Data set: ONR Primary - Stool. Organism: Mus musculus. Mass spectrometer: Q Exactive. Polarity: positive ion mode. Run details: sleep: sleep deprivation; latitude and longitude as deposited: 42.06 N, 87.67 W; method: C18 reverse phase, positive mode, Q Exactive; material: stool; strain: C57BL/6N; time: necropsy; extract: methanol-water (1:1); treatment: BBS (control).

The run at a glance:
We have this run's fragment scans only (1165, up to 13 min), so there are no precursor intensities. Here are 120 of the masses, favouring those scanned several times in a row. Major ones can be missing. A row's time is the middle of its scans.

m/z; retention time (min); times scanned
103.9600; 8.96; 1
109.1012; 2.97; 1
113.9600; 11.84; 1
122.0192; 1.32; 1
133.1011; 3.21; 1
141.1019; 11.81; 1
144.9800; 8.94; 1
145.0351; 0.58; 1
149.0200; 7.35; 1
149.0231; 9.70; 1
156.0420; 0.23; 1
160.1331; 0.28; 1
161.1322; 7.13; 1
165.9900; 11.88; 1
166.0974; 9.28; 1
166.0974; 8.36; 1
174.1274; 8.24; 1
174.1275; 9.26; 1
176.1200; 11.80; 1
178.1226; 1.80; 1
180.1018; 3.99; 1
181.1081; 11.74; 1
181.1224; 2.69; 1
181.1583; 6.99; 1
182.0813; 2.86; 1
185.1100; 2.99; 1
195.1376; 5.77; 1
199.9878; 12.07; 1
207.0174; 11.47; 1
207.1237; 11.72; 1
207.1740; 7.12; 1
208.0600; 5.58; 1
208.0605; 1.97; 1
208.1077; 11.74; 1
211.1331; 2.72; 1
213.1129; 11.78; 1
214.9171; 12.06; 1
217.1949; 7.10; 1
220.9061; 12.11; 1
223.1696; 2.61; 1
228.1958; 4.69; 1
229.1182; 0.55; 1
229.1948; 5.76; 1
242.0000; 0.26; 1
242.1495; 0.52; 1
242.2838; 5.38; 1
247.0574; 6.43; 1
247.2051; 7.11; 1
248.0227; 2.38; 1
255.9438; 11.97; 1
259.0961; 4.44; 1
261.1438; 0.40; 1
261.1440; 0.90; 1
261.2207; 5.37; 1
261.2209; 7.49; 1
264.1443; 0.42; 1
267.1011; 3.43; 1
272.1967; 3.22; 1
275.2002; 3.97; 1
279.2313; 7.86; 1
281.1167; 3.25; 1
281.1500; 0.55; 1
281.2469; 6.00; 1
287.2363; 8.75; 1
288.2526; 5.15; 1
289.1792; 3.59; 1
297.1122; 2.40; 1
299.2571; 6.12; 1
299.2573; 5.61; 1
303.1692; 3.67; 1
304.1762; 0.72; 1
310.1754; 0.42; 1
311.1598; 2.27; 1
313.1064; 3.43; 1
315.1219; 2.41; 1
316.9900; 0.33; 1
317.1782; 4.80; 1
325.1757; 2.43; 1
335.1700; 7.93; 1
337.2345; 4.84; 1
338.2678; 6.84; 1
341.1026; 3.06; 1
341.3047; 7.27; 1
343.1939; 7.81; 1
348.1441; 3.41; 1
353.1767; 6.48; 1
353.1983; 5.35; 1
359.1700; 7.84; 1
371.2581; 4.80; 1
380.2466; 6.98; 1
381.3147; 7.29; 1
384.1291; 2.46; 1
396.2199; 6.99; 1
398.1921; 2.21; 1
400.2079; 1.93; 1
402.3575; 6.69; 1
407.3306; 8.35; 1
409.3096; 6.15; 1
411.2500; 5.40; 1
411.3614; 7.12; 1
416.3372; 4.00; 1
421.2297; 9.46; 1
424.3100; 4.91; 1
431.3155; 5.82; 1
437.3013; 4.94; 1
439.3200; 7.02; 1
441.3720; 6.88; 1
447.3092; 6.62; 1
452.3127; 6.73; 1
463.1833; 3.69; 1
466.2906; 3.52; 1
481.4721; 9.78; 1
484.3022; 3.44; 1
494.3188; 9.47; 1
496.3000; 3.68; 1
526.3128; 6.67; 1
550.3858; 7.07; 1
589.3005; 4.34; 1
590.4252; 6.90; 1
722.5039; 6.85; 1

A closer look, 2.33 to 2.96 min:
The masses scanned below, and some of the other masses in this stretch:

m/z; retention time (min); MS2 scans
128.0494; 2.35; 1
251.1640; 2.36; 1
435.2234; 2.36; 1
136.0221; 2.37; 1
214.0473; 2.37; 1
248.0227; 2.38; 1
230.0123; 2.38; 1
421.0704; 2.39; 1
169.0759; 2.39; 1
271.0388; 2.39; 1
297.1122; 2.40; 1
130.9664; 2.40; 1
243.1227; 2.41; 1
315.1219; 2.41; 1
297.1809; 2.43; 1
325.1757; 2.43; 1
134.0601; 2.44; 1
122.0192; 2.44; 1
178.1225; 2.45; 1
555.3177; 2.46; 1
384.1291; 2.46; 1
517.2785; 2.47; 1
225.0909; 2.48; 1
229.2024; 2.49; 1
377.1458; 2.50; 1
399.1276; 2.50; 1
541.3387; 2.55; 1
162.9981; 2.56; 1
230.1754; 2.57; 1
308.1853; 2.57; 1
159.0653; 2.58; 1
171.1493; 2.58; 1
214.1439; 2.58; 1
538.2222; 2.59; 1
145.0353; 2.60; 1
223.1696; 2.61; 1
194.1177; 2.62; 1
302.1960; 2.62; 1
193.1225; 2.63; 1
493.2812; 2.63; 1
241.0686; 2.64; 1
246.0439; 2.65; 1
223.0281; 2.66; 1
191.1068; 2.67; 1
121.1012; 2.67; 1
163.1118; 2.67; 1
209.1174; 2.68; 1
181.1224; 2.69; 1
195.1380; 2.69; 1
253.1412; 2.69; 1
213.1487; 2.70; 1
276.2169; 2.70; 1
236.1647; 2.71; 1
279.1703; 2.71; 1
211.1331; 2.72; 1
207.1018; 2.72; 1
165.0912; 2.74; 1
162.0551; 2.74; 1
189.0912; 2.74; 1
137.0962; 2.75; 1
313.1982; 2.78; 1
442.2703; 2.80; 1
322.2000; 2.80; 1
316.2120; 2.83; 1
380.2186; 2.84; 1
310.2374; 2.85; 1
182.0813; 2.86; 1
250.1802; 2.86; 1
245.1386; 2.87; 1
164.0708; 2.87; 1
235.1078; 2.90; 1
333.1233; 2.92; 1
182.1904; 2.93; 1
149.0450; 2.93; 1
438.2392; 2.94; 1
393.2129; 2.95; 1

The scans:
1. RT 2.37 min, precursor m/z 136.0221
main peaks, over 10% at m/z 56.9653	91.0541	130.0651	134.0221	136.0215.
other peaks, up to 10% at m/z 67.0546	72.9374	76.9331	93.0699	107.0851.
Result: Ion formula probably C7H6NS+. A better scan would help confirm this.

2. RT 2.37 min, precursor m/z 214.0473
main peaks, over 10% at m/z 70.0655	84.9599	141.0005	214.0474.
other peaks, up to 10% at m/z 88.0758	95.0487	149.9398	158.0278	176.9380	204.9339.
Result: Ion formula C10H9NNaO3+; adduct and structure open. This ion alone may not settle the call.

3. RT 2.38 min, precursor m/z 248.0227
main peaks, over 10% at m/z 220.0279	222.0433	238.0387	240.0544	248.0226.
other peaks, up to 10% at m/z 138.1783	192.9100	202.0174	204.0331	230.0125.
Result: Likely calcium adduct ion: CaC10H10NO4+. Estimated probability 0.82.

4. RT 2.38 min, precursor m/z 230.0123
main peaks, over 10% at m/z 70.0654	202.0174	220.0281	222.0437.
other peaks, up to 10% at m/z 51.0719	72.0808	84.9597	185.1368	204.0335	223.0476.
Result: Mass differences fit CO to 202.0174. Formula: undetermined. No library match.

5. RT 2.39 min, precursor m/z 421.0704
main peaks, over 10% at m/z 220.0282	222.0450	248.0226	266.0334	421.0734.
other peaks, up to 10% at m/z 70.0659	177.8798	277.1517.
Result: Ranked ion formulas (unconfirmed): C18H17N2O8S+ 0.18. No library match.

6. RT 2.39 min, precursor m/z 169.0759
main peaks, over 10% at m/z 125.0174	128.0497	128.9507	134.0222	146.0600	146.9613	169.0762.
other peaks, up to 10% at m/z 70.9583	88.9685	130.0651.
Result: Likely calcium adduct ion: CaC5H13N4+. A better scan would help confirm this. Estimated probability 0.72.

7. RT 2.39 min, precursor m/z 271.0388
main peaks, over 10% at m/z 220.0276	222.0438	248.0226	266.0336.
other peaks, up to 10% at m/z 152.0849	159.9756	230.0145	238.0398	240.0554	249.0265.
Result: Likely metal adduct ion. Estimated probability 0.66.

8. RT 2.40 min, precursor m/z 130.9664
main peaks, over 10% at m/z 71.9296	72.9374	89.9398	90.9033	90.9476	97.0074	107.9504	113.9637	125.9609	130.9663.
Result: Likely inorganic or metal-containing ion. Estimated probability 0.80.

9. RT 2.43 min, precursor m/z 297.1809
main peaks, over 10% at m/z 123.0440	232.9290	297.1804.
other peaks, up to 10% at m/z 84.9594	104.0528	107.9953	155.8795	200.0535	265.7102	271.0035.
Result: Ion formula C15H25N2O4+; adduct and structure open. A better scan would help confirm this.

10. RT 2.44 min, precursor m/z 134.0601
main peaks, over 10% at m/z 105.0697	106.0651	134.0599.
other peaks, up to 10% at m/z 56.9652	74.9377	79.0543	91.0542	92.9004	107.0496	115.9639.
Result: Ion formula probably C8H8NO+.

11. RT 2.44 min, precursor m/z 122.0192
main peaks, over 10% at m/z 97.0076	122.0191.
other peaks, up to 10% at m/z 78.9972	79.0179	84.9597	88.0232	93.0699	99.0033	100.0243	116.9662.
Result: Likely inorganic or metal-containing ion. A better scan would help confirm this. Estimated probability 0.78.

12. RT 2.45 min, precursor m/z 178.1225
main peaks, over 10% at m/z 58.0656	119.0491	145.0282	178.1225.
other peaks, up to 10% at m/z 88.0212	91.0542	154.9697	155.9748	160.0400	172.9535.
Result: Ion formula C11H16NO+; adduct and structure open. A better scan would help confirm this. Estimated probability 0.98.
Candidates for C11H16NO [M]+, with the chance of each: trimethyl(phenacyl)azanium, C[N+](C)(C)CC(=O)c1ccccc1 20% | (3-formylphenyl)methyl-trimethylazanium, C[N+](C)(C)Cc1cccc(C=O)c1 16% | (2-formylphenyl)methyl-trimethylazanium, C[N+](C)(C)Cc1ccccc1C=O 15% | (4-formylphenyl)methyl-trimethylazanium, C[N+](C)(C)Cc1ccc(C=O)cc1 3% | none of these 46%
Assigned peaks: 58.0656 = C3H8N+ | 91.0542 = C7H7+ (C4H9NO lost) | 119.0491 = C8H7O+ (C3H9N lost) | 178.1225 = C11H16NO+ precursor

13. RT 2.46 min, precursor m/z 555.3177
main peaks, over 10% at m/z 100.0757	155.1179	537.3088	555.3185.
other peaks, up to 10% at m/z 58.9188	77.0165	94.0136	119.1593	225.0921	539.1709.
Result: Ion formula probably C30H43N4O6+. A better scan would help confirm this. Estimated probability 0.69.
Assigned peaks: 94.0136 = CH4NO4+ | 100.0757 = C5H10NO+ | 155.1179 = C8H15N2O+ | 537.3088 = C30H41N4O5+ (H2O lost) | 555.3185 = C30H43N4O6+ precursor

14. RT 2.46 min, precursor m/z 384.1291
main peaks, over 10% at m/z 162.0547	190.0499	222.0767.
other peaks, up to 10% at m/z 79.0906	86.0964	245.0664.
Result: Ion C17H22NO9+, likely [M+H]+ of C17H21NO9; structure open. Estimated probability 0.78.
Assigned peaks: 86.0964 = C5H12N+ | 162.0547 = C9H8NO2+ | 190.0499 = C10H8NO3+ | 222.0767 = C11H12NO4+ | 245.0664 = C10H13O7+

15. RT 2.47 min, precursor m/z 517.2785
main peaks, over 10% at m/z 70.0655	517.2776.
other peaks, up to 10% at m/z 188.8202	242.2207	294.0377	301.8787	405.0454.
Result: Ion formula C28H38N4NaO4+; adduct and structure open. This ion alone may not settle the call.

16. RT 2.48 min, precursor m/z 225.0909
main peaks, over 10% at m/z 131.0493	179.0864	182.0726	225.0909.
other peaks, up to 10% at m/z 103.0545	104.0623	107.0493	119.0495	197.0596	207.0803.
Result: Mass differences fit H2O to 207.0803, C2H4 to 197.0596, CH2O2 to 179.0864. Fragments with one fitting formula: 107.0493 C7H7O+, 103.0545 C8H7+. Formula: undetermined. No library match.

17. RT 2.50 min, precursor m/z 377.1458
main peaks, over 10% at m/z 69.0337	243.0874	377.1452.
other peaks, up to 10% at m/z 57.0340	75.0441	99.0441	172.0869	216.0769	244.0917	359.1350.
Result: [M+H]+, C17H20N4O6, C(O)(Cn1c2nc(=O)[nH]c(=O)c-2nc2cc(C)c(C)cc21)C(O)C(O)CO, Riboflavin [level 2]. Compound class: Organoheterocyclic compounds > Pteridines and derivatives.
Assigned peaks: 57.0340 = C3H5O+ | 69.0337 = C4H5O+ | 75.0441 = C3H7O2+ | 99.0441 = C5H7O2+ | 172.0869 = C10H10N3+ | 216.0769 = C11H10N3O2+ | 243.0874 = C12H11N4O2+ | 359.1350 = C17H19N4O5+ (H2O lost) | 377.1452 = C17H21N4O6+ precursor

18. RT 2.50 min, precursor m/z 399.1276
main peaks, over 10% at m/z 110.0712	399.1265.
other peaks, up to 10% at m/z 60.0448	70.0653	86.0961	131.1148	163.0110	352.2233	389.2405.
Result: Elutes with scan 17, and together they fit one molecule, C17H20N4O6, as [M+H]+ there and [M+Na]+ here. [M+Na]+ of C17H20N4O6, probably Riboflavin, Cc1cc2nc3c(=O)[nH]c(=O)nc-3n(CC(O)C(O)C(O)CO)c2cc1C. A better scan would help confirm this. Estimated probability 0.77.
Candidates for C17H20N4O6 [M+Na]+, with the chance of each: Riboflavin, Cc1cc2nc3c(=O)[nH]c(=O)nc-3n(CC(O)C(O)C(O)CO)c2cc1C 77% | none of these 23%
Assigned peaks: 60.0448 = C2H6NO+ | 70.0653 = C4H8N+ | 86.0961 = C5H12N+ | 110.0712 = C5H8N3+ | 163.0110 = C5H4N2NaO3+ | 399.1265 = C17H20N4NaO6+ precursor

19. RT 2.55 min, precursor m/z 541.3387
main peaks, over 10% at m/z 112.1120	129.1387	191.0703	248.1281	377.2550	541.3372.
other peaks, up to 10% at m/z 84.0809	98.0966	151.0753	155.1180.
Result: Ion C30H45N4O5+, likely [M+H]+ of C30H44N4O5; structure open. Estimated probability 0.89.
Assigned peaks: 84.0809 = C5H10N+ | 98.0966 = C6H12N+ | 112.1120 = C7H14N+ | 129.1387 = C7H17N2+ | 151.0753 = C9H11O2+ | 155.1180 = C8H15N2O+ | 191.0703 = C11H11O3+ | 248.1281 = C14H18NO3+ | 377.2550 = C20H33N4O3+ | 541.3372 = C30H45N4O5+ precursor

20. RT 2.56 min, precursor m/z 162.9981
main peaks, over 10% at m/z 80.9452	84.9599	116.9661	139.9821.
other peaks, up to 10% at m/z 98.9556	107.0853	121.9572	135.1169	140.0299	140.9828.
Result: Likely inorganic or metal-containing ion. Estimated probability 0.80.

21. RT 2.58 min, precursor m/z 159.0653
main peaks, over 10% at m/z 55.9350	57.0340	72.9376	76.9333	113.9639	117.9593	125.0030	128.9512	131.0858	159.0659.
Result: Ion formula probably C7H11O4+. A better scan would help confirm this. Some main peaks are unassigned, so the spectrum may be mixed.

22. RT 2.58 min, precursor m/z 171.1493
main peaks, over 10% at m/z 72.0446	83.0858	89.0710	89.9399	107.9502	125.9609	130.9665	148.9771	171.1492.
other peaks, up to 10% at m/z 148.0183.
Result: Ion formula probably C9H19N2O+.

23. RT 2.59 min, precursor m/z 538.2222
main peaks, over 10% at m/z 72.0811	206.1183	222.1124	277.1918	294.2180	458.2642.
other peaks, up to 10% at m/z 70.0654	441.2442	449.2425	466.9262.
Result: Ion C25H36N3O8S+, likely [M+H]+ of C25H35N3O8S; structure open. Estimated probability 0.79.
Assigned peaks: 70.0654 = C4H8N+ | 72.0811 = C4H10N+ | 206.1183 = C12H16NO2+ | 222.1124 = C12H16NO3+ | 277.1918 = C16H25N2O2+ | 294.2180 = C16H28N3O2+ | 458.2642 = C25H36N3O5+ (SO3 lost)

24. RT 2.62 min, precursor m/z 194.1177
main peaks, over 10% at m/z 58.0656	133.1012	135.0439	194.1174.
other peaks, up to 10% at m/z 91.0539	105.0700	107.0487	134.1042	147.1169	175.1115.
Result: Tentatively (4-carboxyphenyl)methyl-trimethylazanium, C[N+](C)(C)Cc1ccc(C(=O)O)cc1 or a related isomer (C11H16NO2, [M]+). Estimated probability 0.51.
Candidates for C11H16NO2 [M]+, with the chance of each: (4-carboxyphenyl)methyl-trimethylazanium, C[N+](C)(C)Cc1ccc(C(=O)O)cc1 48% | (3-carboxyphenyl)methyl-trimethylazanium, C[N+](C)(C)Cc1cccc(C(=O)O)c1 6% | none of these 46%
Assigned peaks: 58.0656 = C3H8N+ | 133.1012 = C10H13+ (CH3NO2 lost) | 135.0439 = C8H7O2+ (C3H9N lost) | 194.1174 = C11H16NO2+ precursor

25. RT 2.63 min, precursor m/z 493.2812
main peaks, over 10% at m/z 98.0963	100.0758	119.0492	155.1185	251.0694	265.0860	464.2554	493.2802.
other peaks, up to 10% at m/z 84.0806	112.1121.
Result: Tentatively O=C1C2c3cc(ccc3OC2c2ccc(O)cc2)C2CC(O)=NCCCN1CCCCNCCCN2 or a related isomer (C28H36N4O4, [M+H]+). Estimated probability 0.51.
Candidates for C28H36N4O4 [M+H]+, with the chance of each: O=C1C2c3cc(ccc3OC2c2ccc(O)cc2)C2CC(O)=NCCCN1CCCCNCCCN2 35% | O=C1CC2NCCCNCCCCN(CCCN1)C(=O)C=Cc1ccc(O)c(c1)Oc1ccc2cc1 12% | O=C1CC2NCCCNCCCCN(CCCN1)C(=O)C1c3c(cccc32)OC1c1ccc(O)cc1 11% | O=C1CC2NCCCCNCCCN(CCCN1)C(=O)C1c3cc2ccc3OC1c1ccc(O)cc1 6% | none of these 36%
Assigned peaks: 84.0806 = C5H10N+ | 98.0963 = C6H12N+ | 100.0758 = C5H10NO+ | 112.1121 = C7H14N+ | 119.0492 = C8H7O+ | 155.1185 = C8H15N2O+ | 251.0694 = C16H11O3+ | 265.0860 = C17H13O3+ | 464.2554 = C27H34N3O4+ (CH3N lost) | 493.2802 = C28H37N4O4+ precursor

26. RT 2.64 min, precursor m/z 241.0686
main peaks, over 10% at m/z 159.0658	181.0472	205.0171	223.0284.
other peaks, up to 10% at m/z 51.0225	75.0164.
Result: Ion formula probably C9H14NaO6+. Some main peaks are unassigned, so the spectrum may be mixed.

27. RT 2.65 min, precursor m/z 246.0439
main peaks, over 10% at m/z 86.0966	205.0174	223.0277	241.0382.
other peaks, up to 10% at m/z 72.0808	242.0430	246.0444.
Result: Fragments with one fitting formula: 72.0808 C4H10N+. Formula: undetermined. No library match.

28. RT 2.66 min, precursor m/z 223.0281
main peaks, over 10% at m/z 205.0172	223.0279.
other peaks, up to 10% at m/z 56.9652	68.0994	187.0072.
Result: Likely calcium adduct ion: CaC9H11O4+. Estimated probability 0.58.

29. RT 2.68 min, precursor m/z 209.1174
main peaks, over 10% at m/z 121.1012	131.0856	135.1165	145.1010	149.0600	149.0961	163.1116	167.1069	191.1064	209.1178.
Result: Tentatively 12-hydroxyjasmonic acid, O=C(O)CC1CCC(=O)C1CC=CCCO or a related isomer (C12H18O4, [M+H-H2O]+). Estimated probability 0.62.
Candidates for C12H18O4 [M+H-H2O]+, with the chance of each: 12-hydroxyjasmonic acid, O=C(O)CC1CCC(=O)C1CC=CCCO 22% | 4'-hydroxyjasmonic acid, CC(O)C=CCC1C(=O)CCC1CC(=O)O 6% | none of these 72%
Assigned peaks: 121.1012 = C9H13+ (C3H4O3 lost) | 131.0856 = C10H11+ (C2H6O3 lost) | 135.1165 = C10H15+ (C2H2O3 lost) | 145.1010 = C11H13+ (CH2O2 + H2O lost) | 149.0600 = C9H9O2+ (C3H8O lost) | 149.0961 = C10H13O+ (C2H4O2 lost) | 163.1116 = C11H15O+ (CH2O2 lost) | 167.1069 = C10H15O2+ (C2H2O lost) | 191.1064 = C12H15O2+ (H2O lost) | 209.1178 = C12H17O3+ precursor

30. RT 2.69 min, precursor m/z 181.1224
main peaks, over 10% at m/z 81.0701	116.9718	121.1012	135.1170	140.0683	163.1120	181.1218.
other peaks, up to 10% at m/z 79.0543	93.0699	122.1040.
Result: Ion C11H17O2+, likely [M+H]+ of C11H16O2; structure open. Estimated probability 0.89.
Assigned peaks: 79.0543 = C6H7+ | 81.0701 = C6H9+ | 93.0699 = C7H9+ (C4H8O2 lost) | 121.1012 = C9H13+ (C2H4O2 lost) | 135.1170 = C10H15+ (CH2O2 lost) | 163.1120 = C11H15O+ (H2O lost) | 181.1218 = C11H17O2+ precursor

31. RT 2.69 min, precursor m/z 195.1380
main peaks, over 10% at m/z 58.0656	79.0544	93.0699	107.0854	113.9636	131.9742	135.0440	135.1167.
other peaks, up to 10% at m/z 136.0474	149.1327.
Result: Ion C12H19O2+, likely [M+H]+ of C12H18O2; structure open. Estimated probability 0.77.
Candidates for C12H18O2 [M+H]+, with the chance of each: C=C(C)C1CC=C(C)C(OC(C)=O)C1 41% | none of these 59%
Assigned peaks: 79.0544 = C6H7+ | 93.0699 = C7H9+ | 107.0854 = C8H11+ (C4H8O2 lost) | 135.1167 = C10H15+ (C2H4O2 lost) | 149.1327 = C11H17+ (CH2O2 lost)

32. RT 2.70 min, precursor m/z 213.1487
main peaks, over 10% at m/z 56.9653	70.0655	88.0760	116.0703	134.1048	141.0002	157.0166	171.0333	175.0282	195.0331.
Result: Formula: undetermined. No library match.

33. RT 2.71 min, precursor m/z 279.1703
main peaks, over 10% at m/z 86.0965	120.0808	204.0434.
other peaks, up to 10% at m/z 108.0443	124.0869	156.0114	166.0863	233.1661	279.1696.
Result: Tentatively H-Phe-Leu-OH, CC(C)CC(NC(=O)C(N)Cc1ccccc1)C(=O)O or a related isomer (C15H22N2O3, [M+H]+). Estimated probability 0.54. Class: Carboxylic acids and derivatives.
Assigned peaks: 86.0965 = C5H12N+ | 120.0808 = C8H10N+ | 166.0863 = C9H12NO2+ | 279.1696 = C15H23N2O3+ precursor

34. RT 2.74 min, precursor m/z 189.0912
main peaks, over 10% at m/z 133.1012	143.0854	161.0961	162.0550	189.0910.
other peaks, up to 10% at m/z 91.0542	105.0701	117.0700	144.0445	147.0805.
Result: Ion formula C12H13O2+; adduct and structure open.

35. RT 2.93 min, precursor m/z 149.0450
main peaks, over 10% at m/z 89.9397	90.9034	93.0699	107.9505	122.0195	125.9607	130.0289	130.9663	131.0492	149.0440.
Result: Formula: undetermined. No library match.

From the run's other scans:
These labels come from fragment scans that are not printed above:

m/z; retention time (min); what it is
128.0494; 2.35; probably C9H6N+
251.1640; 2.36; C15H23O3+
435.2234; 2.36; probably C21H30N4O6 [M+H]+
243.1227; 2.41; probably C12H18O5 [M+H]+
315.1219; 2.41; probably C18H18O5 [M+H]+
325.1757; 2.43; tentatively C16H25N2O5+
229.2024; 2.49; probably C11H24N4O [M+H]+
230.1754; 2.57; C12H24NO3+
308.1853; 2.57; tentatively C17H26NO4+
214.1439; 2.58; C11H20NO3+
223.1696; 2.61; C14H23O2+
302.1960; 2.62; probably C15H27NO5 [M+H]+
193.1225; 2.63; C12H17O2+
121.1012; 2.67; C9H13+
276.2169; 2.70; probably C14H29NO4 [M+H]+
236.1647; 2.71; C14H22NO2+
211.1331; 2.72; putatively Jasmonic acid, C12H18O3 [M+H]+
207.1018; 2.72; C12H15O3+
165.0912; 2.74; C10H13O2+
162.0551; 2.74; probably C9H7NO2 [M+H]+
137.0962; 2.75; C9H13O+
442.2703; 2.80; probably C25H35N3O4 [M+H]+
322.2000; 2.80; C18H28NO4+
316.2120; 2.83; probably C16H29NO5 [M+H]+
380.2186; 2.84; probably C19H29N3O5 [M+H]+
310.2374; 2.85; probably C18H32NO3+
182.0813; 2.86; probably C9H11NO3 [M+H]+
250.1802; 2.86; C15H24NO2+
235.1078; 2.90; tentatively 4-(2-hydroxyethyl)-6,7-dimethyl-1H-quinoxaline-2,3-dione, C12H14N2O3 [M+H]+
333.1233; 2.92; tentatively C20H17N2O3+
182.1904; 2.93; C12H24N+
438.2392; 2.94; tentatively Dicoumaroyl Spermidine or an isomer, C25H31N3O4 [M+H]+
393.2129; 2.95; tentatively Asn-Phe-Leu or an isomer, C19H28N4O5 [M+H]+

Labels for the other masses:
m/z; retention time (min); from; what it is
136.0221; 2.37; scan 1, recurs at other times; tentatively C7H6NS+ (perhaps background, or a peak's tail)
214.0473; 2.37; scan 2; probably C10H9NNaO3+
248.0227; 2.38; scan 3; probably a calcium adduct ion
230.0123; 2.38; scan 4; unassigned
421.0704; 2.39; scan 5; unassigned
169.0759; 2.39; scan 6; probably a calcium adduct ion
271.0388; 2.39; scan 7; probably a metal adduct ion
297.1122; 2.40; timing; probably [M+H-H2O]+ of the molecule that gives 315.1219 (C18H18O5)
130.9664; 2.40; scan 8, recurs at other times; probably an inorganic or metal-containing ion (perhaps background, or a peak's tail)
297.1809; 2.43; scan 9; probably C15H25N2O4+
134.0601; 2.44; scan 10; tentatively C8H8NO+
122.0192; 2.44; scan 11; probably an inorganic or metal-containing ion
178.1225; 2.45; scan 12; probably C11H16NO+
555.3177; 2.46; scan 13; tentatively C30H43N4O6+
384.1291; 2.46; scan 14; probably C17H21NO9 [M+H]+
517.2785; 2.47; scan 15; probably C28H38N4NaO4+
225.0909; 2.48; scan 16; unassigned
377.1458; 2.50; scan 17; putatively Riboflavin, C17H20N4O6 [M+H]+
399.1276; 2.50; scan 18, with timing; probably [M+Na]+ of the molecule that gives 377.1458 (putatively Riboflavin)
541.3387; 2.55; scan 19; probably C30H44N4O5 [M+H]+
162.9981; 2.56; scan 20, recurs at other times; probably an inorganic or metal-containing ion (perhaps background, or a peak's tail)
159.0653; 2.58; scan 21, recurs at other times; tentatively C7H11O4+ (the spectrum may be mixed) (perhaps background, or a peak's tail)
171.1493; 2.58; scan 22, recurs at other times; tentatively C9H19N2O+ (perhaps background, or a peak's tail)
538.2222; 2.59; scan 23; probably C25H35N3O8S [M+H]+
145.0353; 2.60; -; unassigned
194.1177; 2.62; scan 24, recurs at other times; tentatively (4-carboxyphenyl)methyl-trimethylazanium or an isomer, C11H16NO2 [M]+, usually a lab contaminant (perhaps background, or a peak's tail)
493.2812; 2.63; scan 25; tentatively O=C1C2c3cc(ccc3OC2c2ccc(O)cc2)C2CC(O)=NCCCN1CCCCNCCCN2 or an isomer, C28H36N4O4 [M+H]+
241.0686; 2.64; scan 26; tentatively C9H14NaO6+ (the spectrum may be mixed)
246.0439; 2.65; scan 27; unassigned
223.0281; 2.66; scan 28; probably a calcium adduct ion
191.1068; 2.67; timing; probably [M+H-2H2O]+ of the molecule that gives 209.1174 (tentatively 12-hydroxyjasmonic acid or an isomer)
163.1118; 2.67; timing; probably [M+H-H2O]+ of the molecule that gives 181.1224 (C11H16O2)
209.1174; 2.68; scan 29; tentatively 12-hydroxyjasmonic acid or an isomer, C12H18O4 [M+H-H2O]+
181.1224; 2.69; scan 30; probably C11H16O2 [M+H]+
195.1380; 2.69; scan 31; probably C12H18O2 [M+H]+
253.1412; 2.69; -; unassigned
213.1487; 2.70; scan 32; unassigned
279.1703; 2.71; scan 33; tentatively H-Phe-Leu-OH or an isomer, C15H22N2O3 [M+H]+
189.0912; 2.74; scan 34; probably C12H13O2+
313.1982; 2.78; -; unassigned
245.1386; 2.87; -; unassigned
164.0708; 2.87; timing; probably [M+H-H2O]+ of the molecule that gives 182.0813 (C9H11NO3)
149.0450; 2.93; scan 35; unassigned

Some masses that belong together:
- At 2.41 min, 2 masses probably come from one molecule, C18H18O5: 315.1219 [M+H]+ and 297.1122 [M+H-H2O]+.
- At 2.50 min, 2 masses probably come from one molecule, putatively Riboflavin (C17H20N4O6): 377.1458 [M+H]+ and 399.1276 [M+Na]+.
- At 2.68 min, 2 masses probably come from one molecule, tentatively 12-hydroxyjasmonic acid or an isomer (C12H18O4): 209.1174 [M+H-H2O]+ and 191.1068 [M+H-2H2O]+.
- At 2.69 min, 2 masses probably come from one molecule, C11H16O2: 181.1224 [M+H]+ and 163.1118 [M+H-H2O]+.
- At 2.86 min, 2 masses probably come from one molecule, C9H11NO3: 182.0813 [M+H]+ and 164.0708 [M+H-H2O]+.